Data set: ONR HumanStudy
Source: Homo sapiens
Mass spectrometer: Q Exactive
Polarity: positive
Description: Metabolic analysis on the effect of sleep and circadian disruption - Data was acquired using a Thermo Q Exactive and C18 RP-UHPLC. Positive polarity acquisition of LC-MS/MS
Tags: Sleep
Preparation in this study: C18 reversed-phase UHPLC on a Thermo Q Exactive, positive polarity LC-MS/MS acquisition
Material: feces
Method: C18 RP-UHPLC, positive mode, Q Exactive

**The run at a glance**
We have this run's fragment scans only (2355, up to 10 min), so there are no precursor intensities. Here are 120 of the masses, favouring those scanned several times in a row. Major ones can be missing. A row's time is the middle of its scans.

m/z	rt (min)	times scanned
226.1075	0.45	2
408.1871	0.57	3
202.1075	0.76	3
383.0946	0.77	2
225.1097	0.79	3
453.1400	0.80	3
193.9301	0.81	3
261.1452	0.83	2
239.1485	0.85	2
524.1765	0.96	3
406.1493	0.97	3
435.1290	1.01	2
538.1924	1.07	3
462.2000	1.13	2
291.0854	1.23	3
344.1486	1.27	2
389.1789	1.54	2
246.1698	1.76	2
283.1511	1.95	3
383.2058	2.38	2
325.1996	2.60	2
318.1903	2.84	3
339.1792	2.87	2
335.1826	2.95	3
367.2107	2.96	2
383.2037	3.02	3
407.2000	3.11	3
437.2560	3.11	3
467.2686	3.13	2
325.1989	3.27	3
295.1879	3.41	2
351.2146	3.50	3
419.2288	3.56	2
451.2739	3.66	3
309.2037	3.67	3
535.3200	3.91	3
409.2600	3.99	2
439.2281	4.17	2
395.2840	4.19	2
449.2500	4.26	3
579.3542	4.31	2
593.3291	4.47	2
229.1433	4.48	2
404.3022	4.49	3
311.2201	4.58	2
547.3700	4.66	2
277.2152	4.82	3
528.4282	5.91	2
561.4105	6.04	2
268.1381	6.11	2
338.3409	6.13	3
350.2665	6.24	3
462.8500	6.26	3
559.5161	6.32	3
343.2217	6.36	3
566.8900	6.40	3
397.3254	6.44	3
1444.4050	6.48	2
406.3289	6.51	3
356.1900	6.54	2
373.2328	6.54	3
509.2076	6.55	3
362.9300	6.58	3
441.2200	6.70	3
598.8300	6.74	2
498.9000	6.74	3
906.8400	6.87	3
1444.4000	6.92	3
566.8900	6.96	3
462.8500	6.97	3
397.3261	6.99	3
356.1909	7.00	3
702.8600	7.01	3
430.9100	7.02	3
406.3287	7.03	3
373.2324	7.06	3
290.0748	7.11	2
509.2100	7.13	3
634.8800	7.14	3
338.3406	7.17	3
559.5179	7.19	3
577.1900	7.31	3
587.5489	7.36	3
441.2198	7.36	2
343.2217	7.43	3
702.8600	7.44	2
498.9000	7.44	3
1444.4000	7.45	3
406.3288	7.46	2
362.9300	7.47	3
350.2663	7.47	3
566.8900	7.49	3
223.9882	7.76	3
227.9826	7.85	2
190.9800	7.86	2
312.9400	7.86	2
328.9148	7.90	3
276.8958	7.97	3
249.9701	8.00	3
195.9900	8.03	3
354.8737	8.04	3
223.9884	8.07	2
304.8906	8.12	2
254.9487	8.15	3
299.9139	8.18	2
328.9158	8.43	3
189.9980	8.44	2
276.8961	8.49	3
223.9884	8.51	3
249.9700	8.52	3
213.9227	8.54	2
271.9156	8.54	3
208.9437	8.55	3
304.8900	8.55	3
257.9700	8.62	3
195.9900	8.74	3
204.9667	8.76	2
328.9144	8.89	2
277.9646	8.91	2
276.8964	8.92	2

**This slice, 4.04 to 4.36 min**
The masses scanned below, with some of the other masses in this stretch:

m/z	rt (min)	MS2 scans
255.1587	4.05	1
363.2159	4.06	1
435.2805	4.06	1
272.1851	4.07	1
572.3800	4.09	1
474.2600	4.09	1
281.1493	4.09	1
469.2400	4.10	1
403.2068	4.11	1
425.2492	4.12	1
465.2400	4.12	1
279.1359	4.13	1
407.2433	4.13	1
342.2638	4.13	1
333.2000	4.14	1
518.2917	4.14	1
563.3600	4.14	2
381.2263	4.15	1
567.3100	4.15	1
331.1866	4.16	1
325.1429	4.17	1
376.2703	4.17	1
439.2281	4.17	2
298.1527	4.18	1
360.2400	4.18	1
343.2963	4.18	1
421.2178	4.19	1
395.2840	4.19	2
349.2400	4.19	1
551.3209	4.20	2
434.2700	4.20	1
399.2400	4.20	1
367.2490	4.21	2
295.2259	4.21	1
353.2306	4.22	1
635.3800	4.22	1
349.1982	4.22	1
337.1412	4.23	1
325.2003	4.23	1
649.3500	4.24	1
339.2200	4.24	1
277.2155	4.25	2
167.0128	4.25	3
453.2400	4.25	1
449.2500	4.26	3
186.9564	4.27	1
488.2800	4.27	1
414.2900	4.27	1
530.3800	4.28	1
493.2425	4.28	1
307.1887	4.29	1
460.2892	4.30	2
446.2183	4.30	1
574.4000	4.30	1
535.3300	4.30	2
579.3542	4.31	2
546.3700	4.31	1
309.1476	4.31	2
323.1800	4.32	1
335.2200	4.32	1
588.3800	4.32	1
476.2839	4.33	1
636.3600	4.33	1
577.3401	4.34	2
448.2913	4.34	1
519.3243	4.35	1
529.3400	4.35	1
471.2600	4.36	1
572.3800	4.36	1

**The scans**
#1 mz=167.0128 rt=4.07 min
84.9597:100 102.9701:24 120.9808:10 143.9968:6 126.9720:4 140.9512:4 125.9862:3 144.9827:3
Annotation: Likely inorganic or metal-containing ion.

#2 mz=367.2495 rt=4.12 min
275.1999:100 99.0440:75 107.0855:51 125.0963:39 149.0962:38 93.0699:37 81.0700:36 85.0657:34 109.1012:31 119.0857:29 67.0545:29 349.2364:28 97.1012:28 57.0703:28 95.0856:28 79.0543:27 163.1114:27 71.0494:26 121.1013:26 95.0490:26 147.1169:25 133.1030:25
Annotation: The ion is C21H35O5+. A better scan would help confirm this.
Assigned peaks:
- m/z 349.2364 C21H33O4+ loss of H2O
- m/z 275.1999 C18H27O2+ loss of C3H8O3
- m/z 163.1114 C11H15O+
- m/z 149.0962 C10H13O+
- m/z 147.1169 C11H15+
- m/z 121.1013 C9H13+
- m/z 119.0857 C9H11+
- m/z 109.1012 C8H13+
- m/z 107.0855 C8H11+
- m/z 99.0440 C5H7O2+
- m/z 97.1012 C7H13+
- m/z 95.0856 C7H11+
- m/z 95.0490 C6H7O+
- m/z 93.0699 C7H9+
- m/z 85.0657 C5H9O+
- m/z 81.0700 C6H9+
- m/z 79.0543 C6H7+
- m/z 71.0494 C4H7O+
- m/z 67.0545 C5H7+
- m/z 57.0703 C4H9+

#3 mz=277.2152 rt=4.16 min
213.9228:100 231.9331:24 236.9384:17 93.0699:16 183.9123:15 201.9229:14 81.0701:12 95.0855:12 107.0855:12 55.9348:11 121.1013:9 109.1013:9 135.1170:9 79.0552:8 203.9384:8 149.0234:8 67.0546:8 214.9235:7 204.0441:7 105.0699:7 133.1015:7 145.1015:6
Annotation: The ion is C18H29O2+. Much of the strong signal is not assigned to this ion.

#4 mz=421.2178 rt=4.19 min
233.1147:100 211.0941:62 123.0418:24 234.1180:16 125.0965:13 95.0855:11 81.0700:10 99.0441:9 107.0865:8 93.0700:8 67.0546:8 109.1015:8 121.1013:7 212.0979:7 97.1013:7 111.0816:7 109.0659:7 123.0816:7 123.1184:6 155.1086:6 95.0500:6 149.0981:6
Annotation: Low-mass fragments fit 121.1013 C9H13+, 111.0816 C7H11O+, 109.1015 C8H13+, 109.0659 C7H9O+, 107.0865 C8H11+, 97.1013 C7H13+, 95.0855 C7H11+, 95.0500 C6H7O+, 93.0700 C7H9+, 81.0700 C6H9+, 67.0546 C5H7+. No formula scored well. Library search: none.

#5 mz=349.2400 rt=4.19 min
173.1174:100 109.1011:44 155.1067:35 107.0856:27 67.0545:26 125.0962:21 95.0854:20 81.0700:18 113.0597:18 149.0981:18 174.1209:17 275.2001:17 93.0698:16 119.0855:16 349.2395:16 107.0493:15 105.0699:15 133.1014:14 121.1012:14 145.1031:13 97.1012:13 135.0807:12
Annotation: Low-mass fragments fit 133.1014 C10H13+, 121.1012 C9H13+, 119.0855 C9H11+, 109.1011 C8H13+, 107.0856 C8H11+, 105.0699 C8H9+, 97.1012 C7H13+, 95.0854 C7H11+, 93.0698 C7H9+, 81.0700 C6H9+, 67.0545 C5H7+. Ranked ion formulas (unconfirmed): C18H37O4S+ 0.21; C21H33O4+ 0.09. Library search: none.

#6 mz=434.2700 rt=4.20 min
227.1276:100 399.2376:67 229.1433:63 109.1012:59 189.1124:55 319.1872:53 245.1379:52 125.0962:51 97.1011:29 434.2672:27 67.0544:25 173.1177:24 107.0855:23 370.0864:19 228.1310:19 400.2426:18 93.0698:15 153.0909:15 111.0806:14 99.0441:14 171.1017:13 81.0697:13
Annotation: Low-mass fragments fit 109.1012 C8H13+, 107.0855 C8H11+, 97.1011 C7H13+, 93.0698 C7H9+, 81.0697 C6H9+, 67.0544 C5H7+. No formula scored well. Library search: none.

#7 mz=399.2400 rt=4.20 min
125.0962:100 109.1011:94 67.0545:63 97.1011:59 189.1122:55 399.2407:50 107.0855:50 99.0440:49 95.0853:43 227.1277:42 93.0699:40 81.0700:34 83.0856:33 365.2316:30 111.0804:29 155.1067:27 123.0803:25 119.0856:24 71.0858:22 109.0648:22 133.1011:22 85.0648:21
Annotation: Ion formula probably C21H35O7+. A better scan would help confirm this.
Assigned peaks:
- m/z 399.2407 C21H35O7+ precursor
- m/z 227.1277 C12H19O4+
- m/z 189.1122 C9H17O4+
- m/z 155.1067 C9H15O2+
- m/z 133.1011 C10H13+
- m/z 119.0856 C9H11+
- m/z 111.0804 C7H11O+
- m/z 109.1011 C8H13+
- m/z 109.0648 C7H9O+
- m/z 107.0855 C8H11+
- m/z 99.0440 C5H7O2+
- m/z 97.1011 C7H13+
- m/z 95.0853 C7H11+
- m/z 93.0699 C7H9+
- m/z 85.0648 C5H9O+
- m/z 83.0856 C6H11+
- m/z 81.0700 C6H9+
- m/z 71.0858 C5H11+
- m/z 67.0545 C5H7+

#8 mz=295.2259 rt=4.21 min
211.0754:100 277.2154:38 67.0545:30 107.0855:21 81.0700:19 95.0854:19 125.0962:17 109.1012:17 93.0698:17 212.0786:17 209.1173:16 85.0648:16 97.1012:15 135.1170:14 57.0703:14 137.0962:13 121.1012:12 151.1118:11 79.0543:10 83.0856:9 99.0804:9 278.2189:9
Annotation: The ion is C18H31O3+.
Assigned peaks:
- m/z 277.2154 C18H29O2+ loss of H2O
- m/z 209.1173 C12H17O3+ loss of C6H14
- m/z 151.1118 C10H15O+
- m/z 137.0962 C9H13O+
- m/z 135.1170 C10H15+
- m/z 121.1012 C9H13+
- m/z 109.1012 C8H13+
- m/z 107.0855 C8H11+
- m/z 99.0804 C6H11O+
- m/z 97.1012 C7H13+
- m/z 95.0854 C7H11+
- m/z 93.0698 C7H9+
- m/z 85.0648 C5H9O+
- m/z 83.0856 C6H11+
- m/z 81.0700 C6H9+
- m/z 79.0543 C6H7+
- m/z 67.0545 C5H7+
- m/z 57.0703 C4H9+

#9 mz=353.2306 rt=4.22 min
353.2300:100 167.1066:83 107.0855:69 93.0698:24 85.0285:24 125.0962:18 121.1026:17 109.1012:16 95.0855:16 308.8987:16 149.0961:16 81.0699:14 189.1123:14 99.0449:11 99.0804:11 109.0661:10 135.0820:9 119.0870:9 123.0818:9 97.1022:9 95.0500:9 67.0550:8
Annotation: Likely formula C20H32O5 ([M+H]+, ion C20H33O5+). A better scan would help confirm this.
Assigned peaks:
- m/z 353.2300 C20H33O5+ precursor
- m/z 189.1123 C9H17O4+
- m/z 167.1066 C10H15O2+
- m/z 149.0961 C10H13O+
- m/z 109.1012 C8H13+
- m/z 109.0661 C7H9O+
- m/z 107.0855 C8H11+
- m/z 99.0804 C6H11O+
- m/z 99.0449 C5H7O2+
- m/z 97.1022 C7H13+
- m/z 95.0855 C7H11+
- m/z 95.0500 C6H7O+
- m/z 93.0698 C7H9+
- m/z 85.0285 C4H5O2+
- m/z 81.0699 C6H9+
- m/z 67.0550 C5H7+

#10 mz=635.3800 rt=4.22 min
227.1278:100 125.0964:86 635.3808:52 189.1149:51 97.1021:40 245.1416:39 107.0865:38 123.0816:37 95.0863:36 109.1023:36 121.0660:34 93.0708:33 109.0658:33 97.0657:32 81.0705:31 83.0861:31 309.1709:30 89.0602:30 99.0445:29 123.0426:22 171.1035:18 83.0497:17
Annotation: Low-mass fragments fit 121.0660 C8H9O+, 109.1023 C8H13+, 109.0658 C7H9O+, 107.0865 C8H11+, 97.1021 C7H13+, 97.0657 C6H9O+, 95.0863 C7H11+, 93.0708 C7H9+, 89.0602 C4H9O2+, 83.0861 C6H11+, 81.0705 C6H9+. No formula scored well. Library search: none.

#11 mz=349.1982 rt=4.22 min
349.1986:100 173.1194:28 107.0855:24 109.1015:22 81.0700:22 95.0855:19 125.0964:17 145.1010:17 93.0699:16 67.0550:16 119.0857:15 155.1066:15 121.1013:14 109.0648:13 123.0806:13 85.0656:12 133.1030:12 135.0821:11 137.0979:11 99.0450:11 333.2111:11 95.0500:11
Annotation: Ion formula probably C18H30NaO5+.
Assigned peaks:
- m/z 349.1986 C18H30NaO5+ precursor
- m/z 155.1066 C9H15O2+
- m/z 145.1010 C11H13+
- m/z 121.1013 C9H13+
- m/z 119.0857 C9H11+
- m/z 109.1015 C8H13+
- m/z 109.0648 C7H9O+
- m/z 107.0855 C8H11+
- m/z 99.0450 C5H7O2+
- m/z 95.0855 C7H11+
- m/z 95.0500 C6H7O+
- m/z 93.0699 C7H9+
- m/z 85.0656 C5H9O+
- m/z 81.0700 C6H9+
- m/z 67.0550 C5H7+

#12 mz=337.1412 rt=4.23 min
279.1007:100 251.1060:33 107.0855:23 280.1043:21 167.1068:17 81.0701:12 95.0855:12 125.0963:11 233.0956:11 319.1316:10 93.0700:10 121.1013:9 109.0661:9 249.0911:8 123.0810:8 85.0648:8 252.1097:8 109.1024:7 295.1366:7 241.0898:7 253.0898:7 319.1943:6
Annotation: Ion formula probably C16H21N2O6+. The call may need more than this one scan. Much of the strong signal is not assigned to this ion.

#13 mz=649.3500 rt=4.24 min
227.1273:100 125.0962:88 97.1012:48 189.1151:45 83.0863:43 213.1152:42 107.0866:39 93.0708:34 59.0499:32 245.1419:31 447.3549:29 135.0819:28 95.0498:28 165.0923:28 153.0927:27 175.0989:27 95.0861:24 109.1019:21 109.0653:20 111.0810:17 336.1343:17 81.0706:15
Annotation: Ion formula probably C33H54NaO11+. Another ion of the same compound would help confirm this.
Assigned peaks:
- m/z 227.1273 C12H19O4+
- m/z 165.0923 C10H13O2+
- m/z 111.0810 C7H11O+
- m/z 109.1019 C8H13+
- m/z 109.0653 C7H9O+
- m/z 107.0866 C8H11+
- m/z 97.1012 C7H13+
- m/z 95.0861 C7H11+
- m/z 95.0498 C6H7O+
- m/z 93.0708 C7H9+
- m/z 83.0863 C6H11+
- m/z 81.0706 C6H9+
- m/z 59.0499 C3H7O+

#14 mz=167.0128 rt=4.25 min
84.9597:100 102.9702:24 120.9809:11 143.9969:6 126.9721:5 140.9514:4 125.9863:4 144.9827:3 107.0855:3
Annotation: Likely inorganic or metal-containing ion.

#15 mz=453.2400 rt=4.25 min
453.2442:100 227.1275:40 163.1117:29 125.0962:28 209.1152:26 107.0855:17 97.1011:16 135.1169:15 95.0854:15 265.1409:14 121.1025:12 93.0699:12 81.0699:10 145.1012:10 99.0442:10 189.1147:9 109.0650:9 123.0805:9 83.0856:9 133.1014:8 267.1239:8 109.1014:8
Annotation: Low-mass fragments fit 145.1012 C11H13+, 135.1169 C10H15+, 133.1014 C10H13+, 109.1014 C8H13+, 107.0855 C8H11+, 97.1011 C7H13+, 95.0854 C7H11+, 93.0699 C7H9+, 83.0856 C6H11+, 81.0699 C6H9+. No formula scored well. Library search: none.

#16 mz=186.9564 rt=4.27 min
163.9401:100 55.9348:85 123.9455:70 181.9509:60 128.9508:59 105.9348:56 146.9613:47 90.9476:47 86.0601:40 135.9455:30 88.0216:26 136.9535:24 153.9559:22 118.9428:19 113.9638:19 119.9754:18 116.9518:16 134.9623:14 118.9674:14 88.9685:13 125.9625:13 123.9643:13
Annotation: Likely inorganic or metal-containing ion.

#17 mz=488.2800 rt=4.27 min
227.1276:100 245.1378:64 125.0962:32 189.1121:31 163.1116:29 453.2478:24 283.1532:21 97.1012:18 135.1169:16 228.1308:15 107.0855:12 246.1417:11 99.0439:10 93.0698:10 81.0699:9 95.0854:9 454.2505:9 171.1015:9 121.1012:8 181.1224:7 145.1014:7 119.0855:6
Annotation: Low-mass fragments fit 145.1014 C11H13+, 135.1169 C10H15+, 121.1012 C9H13+, 119.0855 C9H11+, 107.0855 C8H11+, 97.1012 C7H13+, 95.0854 C7H11+, 93.0698 C7H9+, 81.0699 C6H9+. No formula scored well. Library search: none.

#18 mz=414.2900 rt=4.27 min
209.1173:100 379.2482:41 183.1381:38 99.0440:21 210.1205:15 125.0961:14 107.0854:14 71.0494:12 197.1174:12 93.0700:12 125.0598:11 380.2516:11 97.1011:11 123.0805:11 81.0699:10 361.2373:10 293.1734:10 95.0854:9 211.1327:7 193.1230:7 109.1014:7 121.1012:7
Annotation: Low-mass fragments fit 121.1012 C9H13+, 109.1014 C8H13+, 107.0854 C8H11+, 97.1011 C7H13+, 95.0854 C7H11+, 93.0700 C7H9+, 81.0699 C6H9+. No formula scored well. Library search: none.

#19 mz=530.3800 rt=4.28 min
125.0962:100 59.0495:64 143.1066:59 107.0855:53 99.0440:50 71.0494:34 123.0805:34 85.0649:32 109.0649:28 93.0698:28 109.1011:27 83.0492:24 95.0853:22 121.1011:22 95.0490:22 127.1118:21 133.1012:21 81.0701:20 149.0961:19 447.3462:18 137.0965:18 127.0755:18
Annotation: Low-mass fragments fit 133.1012 C10H13+, 121.1011 C9H13+, 109.1011 C8H13+, 107.0855 C8H11+, 95.0853 C7H11+, 93.0698 C7H9+, 81.0701 C6H9+, 59.0495 C3H7O+. Ranked ion formulas (unconfirmed): C27H52N3O7+ 0.09. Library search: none.

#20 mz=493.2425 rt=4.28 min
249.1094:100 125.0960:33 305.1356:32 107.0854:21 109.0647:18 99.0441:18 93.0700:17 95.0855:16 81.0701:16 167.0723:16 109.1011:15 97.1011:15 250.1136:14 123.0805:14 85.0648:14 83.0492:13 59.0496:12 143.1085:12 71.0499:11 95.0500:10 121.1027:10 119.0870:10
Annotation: Low-mass fragments fit 109.1011 C8H13+, 107.0854 C8H11+, 97.1011 C7H13+, 95.0855 C7H11+, 95.0500 C6H7O+, 93.0700 C7H9+, 81.0701 C6H9+, 71.0499 C4H7O+, 59.0496 C3H7O+. No formula scored well. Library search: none.

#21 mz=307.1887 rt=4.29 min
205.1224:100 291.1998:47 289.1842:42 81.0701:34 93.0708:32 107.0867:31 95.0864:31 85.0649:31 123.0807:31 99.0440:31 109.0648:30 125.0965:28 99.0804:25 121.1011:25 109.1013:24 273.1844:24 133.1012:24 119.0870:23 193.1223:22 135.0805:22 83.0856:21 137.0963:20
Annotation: A weak lead: FA 18:5;O2, C18H26O4, [M+H]+.
Assigned peaks:
- m/z 205.1224 C13H17O2+
- m/z 193.1223 C12H17O2+
- m/z 137.0963 C9H13O+
- m/z 135.0805 C9H11O+
- m/z 133.1012 C10H13+
- m/z 121.1011 C9H13+
- m/z 109.1013 C8H13+
- m/z 109.0648 C7H9O+
- m/z 107.0867 C8H11+
- m/z 99.0804 C6H11O+
- m/z 99.0440 C5H7O2+
- m/z 95.0864 C7H11+
- m/z 93.0708 C7H9+
- m/z 85.0649 C5H9O+
- m/z 83.0856 C6H11+
- m/z 81.0701 C6H9+

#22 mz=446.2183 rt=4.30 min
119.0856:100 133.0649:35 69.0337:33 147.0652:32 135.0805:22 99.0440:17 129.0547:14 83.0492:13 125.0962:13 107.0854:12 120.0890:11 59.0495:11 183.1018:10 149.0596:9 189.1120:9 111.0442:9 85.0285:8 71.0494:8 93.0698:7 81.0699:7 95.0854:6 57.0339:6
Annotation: Ion formula probably C24H32NO7+. Another ion of the same compound would help confirm this.
Assigned peaks:
- m/z 189.1120 C9H17O4+
- m/z 183.1018 C10H15O3+
- m/z 149.0596 C9H9O2+
- m/z 147.0652 C6H11O4+
- m/z 135.0805 C9H11O+
- m/z 133.0649 C9H9O+
- m/z 129.0547 C6H9O3+
- m/z 119.0856 C9H11+
- m/z 111.0442 C6H7O2+
- m/z 107.0854 C8H11+
- m/z 99.0440 C5H7O2+
- m/z 95.0854 C7H11+
- m/z 93.0698 C7H9+
- m/z 85.0285 C4H5O2+
- m/z 83.0492 C5H7O+
- m/z 81.0699 C6H9+
- m/z 71.0494 C4H7O+
- m/z 69.0337 C4H5O+
- m/z 59.0495 C3H7O+
- m/z 57.0339 C3H5O+

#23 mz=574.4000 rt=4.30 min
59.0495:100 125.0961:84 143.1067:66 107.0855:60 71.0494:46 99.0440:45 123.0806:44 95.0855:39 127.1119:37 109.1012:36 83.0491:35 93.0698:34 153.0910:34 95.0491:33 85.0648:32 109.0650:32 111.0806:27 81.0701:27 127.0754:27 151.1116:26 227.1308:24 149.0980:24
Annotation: Low-mass fragments fit 109.1012 C8H13+, 107.0855 C8H11+, 95.0855 C7H11+, 93.0698 C7H9+, 81.0701 C6H9+, 59.0495 C3H7O+. Ranked ion formulas (unconfirmed): C34H57NO4P+ 0.12. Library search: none.

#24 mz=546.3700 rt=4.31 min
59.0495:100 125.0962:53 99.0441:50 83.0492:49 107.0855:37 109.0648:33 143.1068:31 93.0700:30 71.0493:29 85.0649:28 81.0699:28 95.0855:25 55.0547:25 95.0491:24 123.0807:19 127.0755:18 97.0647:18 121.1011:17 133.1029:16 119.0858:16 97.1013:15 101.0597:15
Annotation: Low-mass fragments fit 121.1011 C9H13+, 119.0858 C9H11+, 107.0855 C8H11+, 97.1013 C7H13+, 95.0855 C7H11+, 93.0700 C7H9+, 81.0699 C6H9+, 59.0495 C3H7O+, 55.0547 C4H7+. No formula scored well. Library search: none.

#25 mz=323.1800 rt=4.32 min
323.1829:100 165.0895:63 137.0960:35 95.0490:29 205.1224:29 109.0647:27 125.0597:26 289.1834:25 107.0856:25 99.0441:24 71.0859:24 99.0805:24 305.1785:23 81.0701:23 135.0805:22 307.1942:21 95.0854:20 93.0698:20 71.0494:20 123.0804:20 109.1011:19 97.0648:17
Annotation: Low-mass fragments fit 109.1011 C8H13+, 107.0856 C8H11+, 95.0854 C7H11+, 93.0698 C7H9+, 81.0701 C6H9+, 71.0859 C5H11+. No formula scored well. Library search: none.

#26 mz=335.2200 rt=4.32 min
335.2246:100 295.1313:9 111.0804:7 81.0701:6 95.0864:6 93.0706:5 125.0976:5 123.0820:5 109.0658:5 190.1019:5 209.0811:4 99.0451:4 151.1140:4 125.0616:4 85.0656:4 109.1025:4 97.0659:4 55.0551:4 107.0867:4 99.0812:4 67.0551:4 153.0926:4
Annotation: Likely formula C20H30O4 ([M+H]+, ion C20H31O4+). A better scan would help confirm this.
Assigned peaks:
- m/z 335.2246 C20H31O4+ precursor
- m/z 209.0811 C11H13O4+
- m/z 111.0804 C7H11O+
- m/z 109.1025 C8H13+
- m/z 109.0658 C7H9O+
- m/z 107.0867 C8H11+
- m/z 99.0812 C6H11O+
- m/z 99.0451 C5H7O2+
- m/z 97.0659 C6H9O+
- m/z 95.0864 C7H11+
- m/z 93.0706 C7H9+
- m/z 85.0656 C5H9O+
- m/z 81.0701 C6H9+
- m/z 67.0551 C5H7+
- m/z 55.0551 C4H7+

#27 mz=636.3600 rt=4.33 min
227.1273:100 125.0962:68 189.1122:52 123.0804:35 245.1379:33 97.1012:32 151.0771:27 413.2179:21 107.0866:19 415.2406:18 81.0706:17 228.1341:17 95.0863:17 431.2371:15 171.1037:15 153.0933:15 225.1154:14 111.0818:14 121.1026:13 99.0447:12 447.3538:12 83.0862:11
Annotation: Ion formula probably C30H54NO13+.
Assigned peaks:
- m/z 413.2179 C21H33O8+
- m/z 245.1379 C12H21O5+
- m/z 227.1273 C12H19O4+
- m/z 189.1122 C9H17O4+
- m/z 107.0866 C8H11+
- m/z 99.0447 C5H7O2+
- m/z 97.1012 C7H13+
- m/z 95.0863 C7H11+
- m/z 83.0862 C6H11+
- m/z 81.0706 C6H9+

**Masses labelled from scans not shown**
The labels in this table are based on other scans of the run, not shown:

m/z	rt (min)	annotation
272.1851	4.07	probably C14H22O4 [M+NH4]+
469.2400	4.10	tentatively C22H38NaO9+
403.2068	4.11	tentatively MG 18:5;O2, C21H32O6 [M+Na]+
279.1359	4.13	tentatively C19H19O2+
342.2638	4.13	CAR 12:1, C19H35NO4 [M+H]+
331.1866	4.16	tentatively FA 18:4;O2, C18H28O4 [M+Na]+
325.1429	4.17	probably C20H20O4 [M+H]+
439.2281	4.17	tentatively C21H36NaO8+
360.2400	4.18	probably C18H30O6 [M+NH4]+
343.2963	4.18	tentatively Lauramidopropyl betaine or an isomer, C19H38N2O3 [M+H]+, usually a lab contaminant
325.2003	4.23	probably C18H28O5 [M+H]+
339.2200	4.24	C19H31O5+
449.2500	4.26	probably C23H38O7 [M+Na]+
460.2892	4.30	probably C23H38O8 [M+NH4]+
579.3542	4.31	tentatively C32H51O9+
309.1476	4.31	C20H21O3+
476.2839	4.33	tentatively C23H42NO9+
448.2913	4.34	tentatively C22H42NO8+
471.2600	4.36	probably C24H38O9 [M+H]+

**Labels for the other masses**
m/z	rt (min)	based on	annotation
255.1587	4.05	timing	probably [M+H]+ of the molecule that gives 272.1851 (C14H22O4)
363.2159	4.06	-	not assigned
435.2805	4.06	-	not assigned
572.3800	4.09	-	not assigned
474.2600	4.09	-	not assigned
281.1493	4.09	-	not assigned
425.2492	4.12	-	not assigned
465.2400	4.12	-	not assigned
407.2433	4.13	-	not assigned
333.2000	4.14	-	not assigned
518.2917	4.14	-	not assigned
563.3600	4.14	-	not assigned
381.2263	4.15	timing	probably [M+H]+ of the molecule that gives 403.2068 (tentatively MG 18:5;O2)
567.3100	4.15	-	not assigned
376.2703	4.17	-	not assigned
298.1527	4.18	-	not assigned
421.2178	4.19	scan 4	not assigned
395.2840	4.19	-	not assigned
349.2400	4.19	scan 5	not assigned
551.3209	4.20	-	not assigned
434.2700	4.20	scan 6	not assigned
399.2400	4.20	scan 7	tentatively C21H35O7+
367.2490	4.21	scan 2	probably C21H35O5+
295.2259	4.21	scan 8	C18H31O3+
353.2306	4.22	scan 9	probably C20H32O5 [M+H]+
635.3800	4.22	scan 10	not assigned
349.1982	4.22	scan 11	tentatively C18H30NaO5+
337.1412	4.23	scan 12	tentatively C16H21N2O6+ (the spectrum may be mixed)
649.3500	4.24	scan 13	tentatively C33H54NaO11+
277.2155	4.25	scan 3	probably C18H29O2+ (the spectrum may be mixed)
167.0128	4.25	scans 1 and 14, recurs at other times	probably an inorganic or metal-containing ion (perhaps background, or a peak's tail)
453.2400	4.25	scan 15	not assigned
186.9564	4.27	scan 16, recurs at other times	probably an inorganic or metal-containing ion (perhaps background, or a peak's tail)
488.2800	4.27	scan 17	not assigned
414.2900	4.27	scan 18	not assigned
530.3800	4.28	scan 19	not assigned
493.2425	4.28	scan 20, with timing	probably [M+Na]+ of the molecule that gives 471.2600 (C24H38O9)
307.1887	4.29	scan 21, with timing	tentatively FA 18:5;O2, C18H26O4 [M+H]+, though it may just be [M+H-H2O]+ of the molecule that gives 325.2003 (C18H28O5)
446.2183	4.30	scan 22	tentatively C24H32NO7+
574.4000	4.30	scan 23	not assigned
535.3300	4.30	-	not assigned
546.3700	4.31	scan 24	not assigned
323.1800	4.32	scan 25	not assigned
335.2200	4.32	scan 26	probably C20H30O4 [M+H]+
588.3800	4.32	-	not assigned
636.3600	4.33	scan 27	tentatively C30H54NO13+
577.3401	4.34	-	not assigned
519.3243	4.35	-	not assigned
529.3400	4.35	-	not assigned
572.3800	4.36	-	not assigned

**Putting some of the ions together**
- At 4.07 min, 2 masses probably come from one molecule, C14H22O4: 272.1851 [M+NH4]+ and 255.1587 [M+H]+.
- At 4.11 min, 2 masses probably come from one molecule, tentatively MG 18:5;O2 (C21H32O6): 403.2068 [M+Na]+ and 381.2263 [M+H]+.
- At 4.36 min, 2 masses probably come from one molecule, C24H38O9: 471.2600 [M+H]+ and 493.2425 [M+Na]+.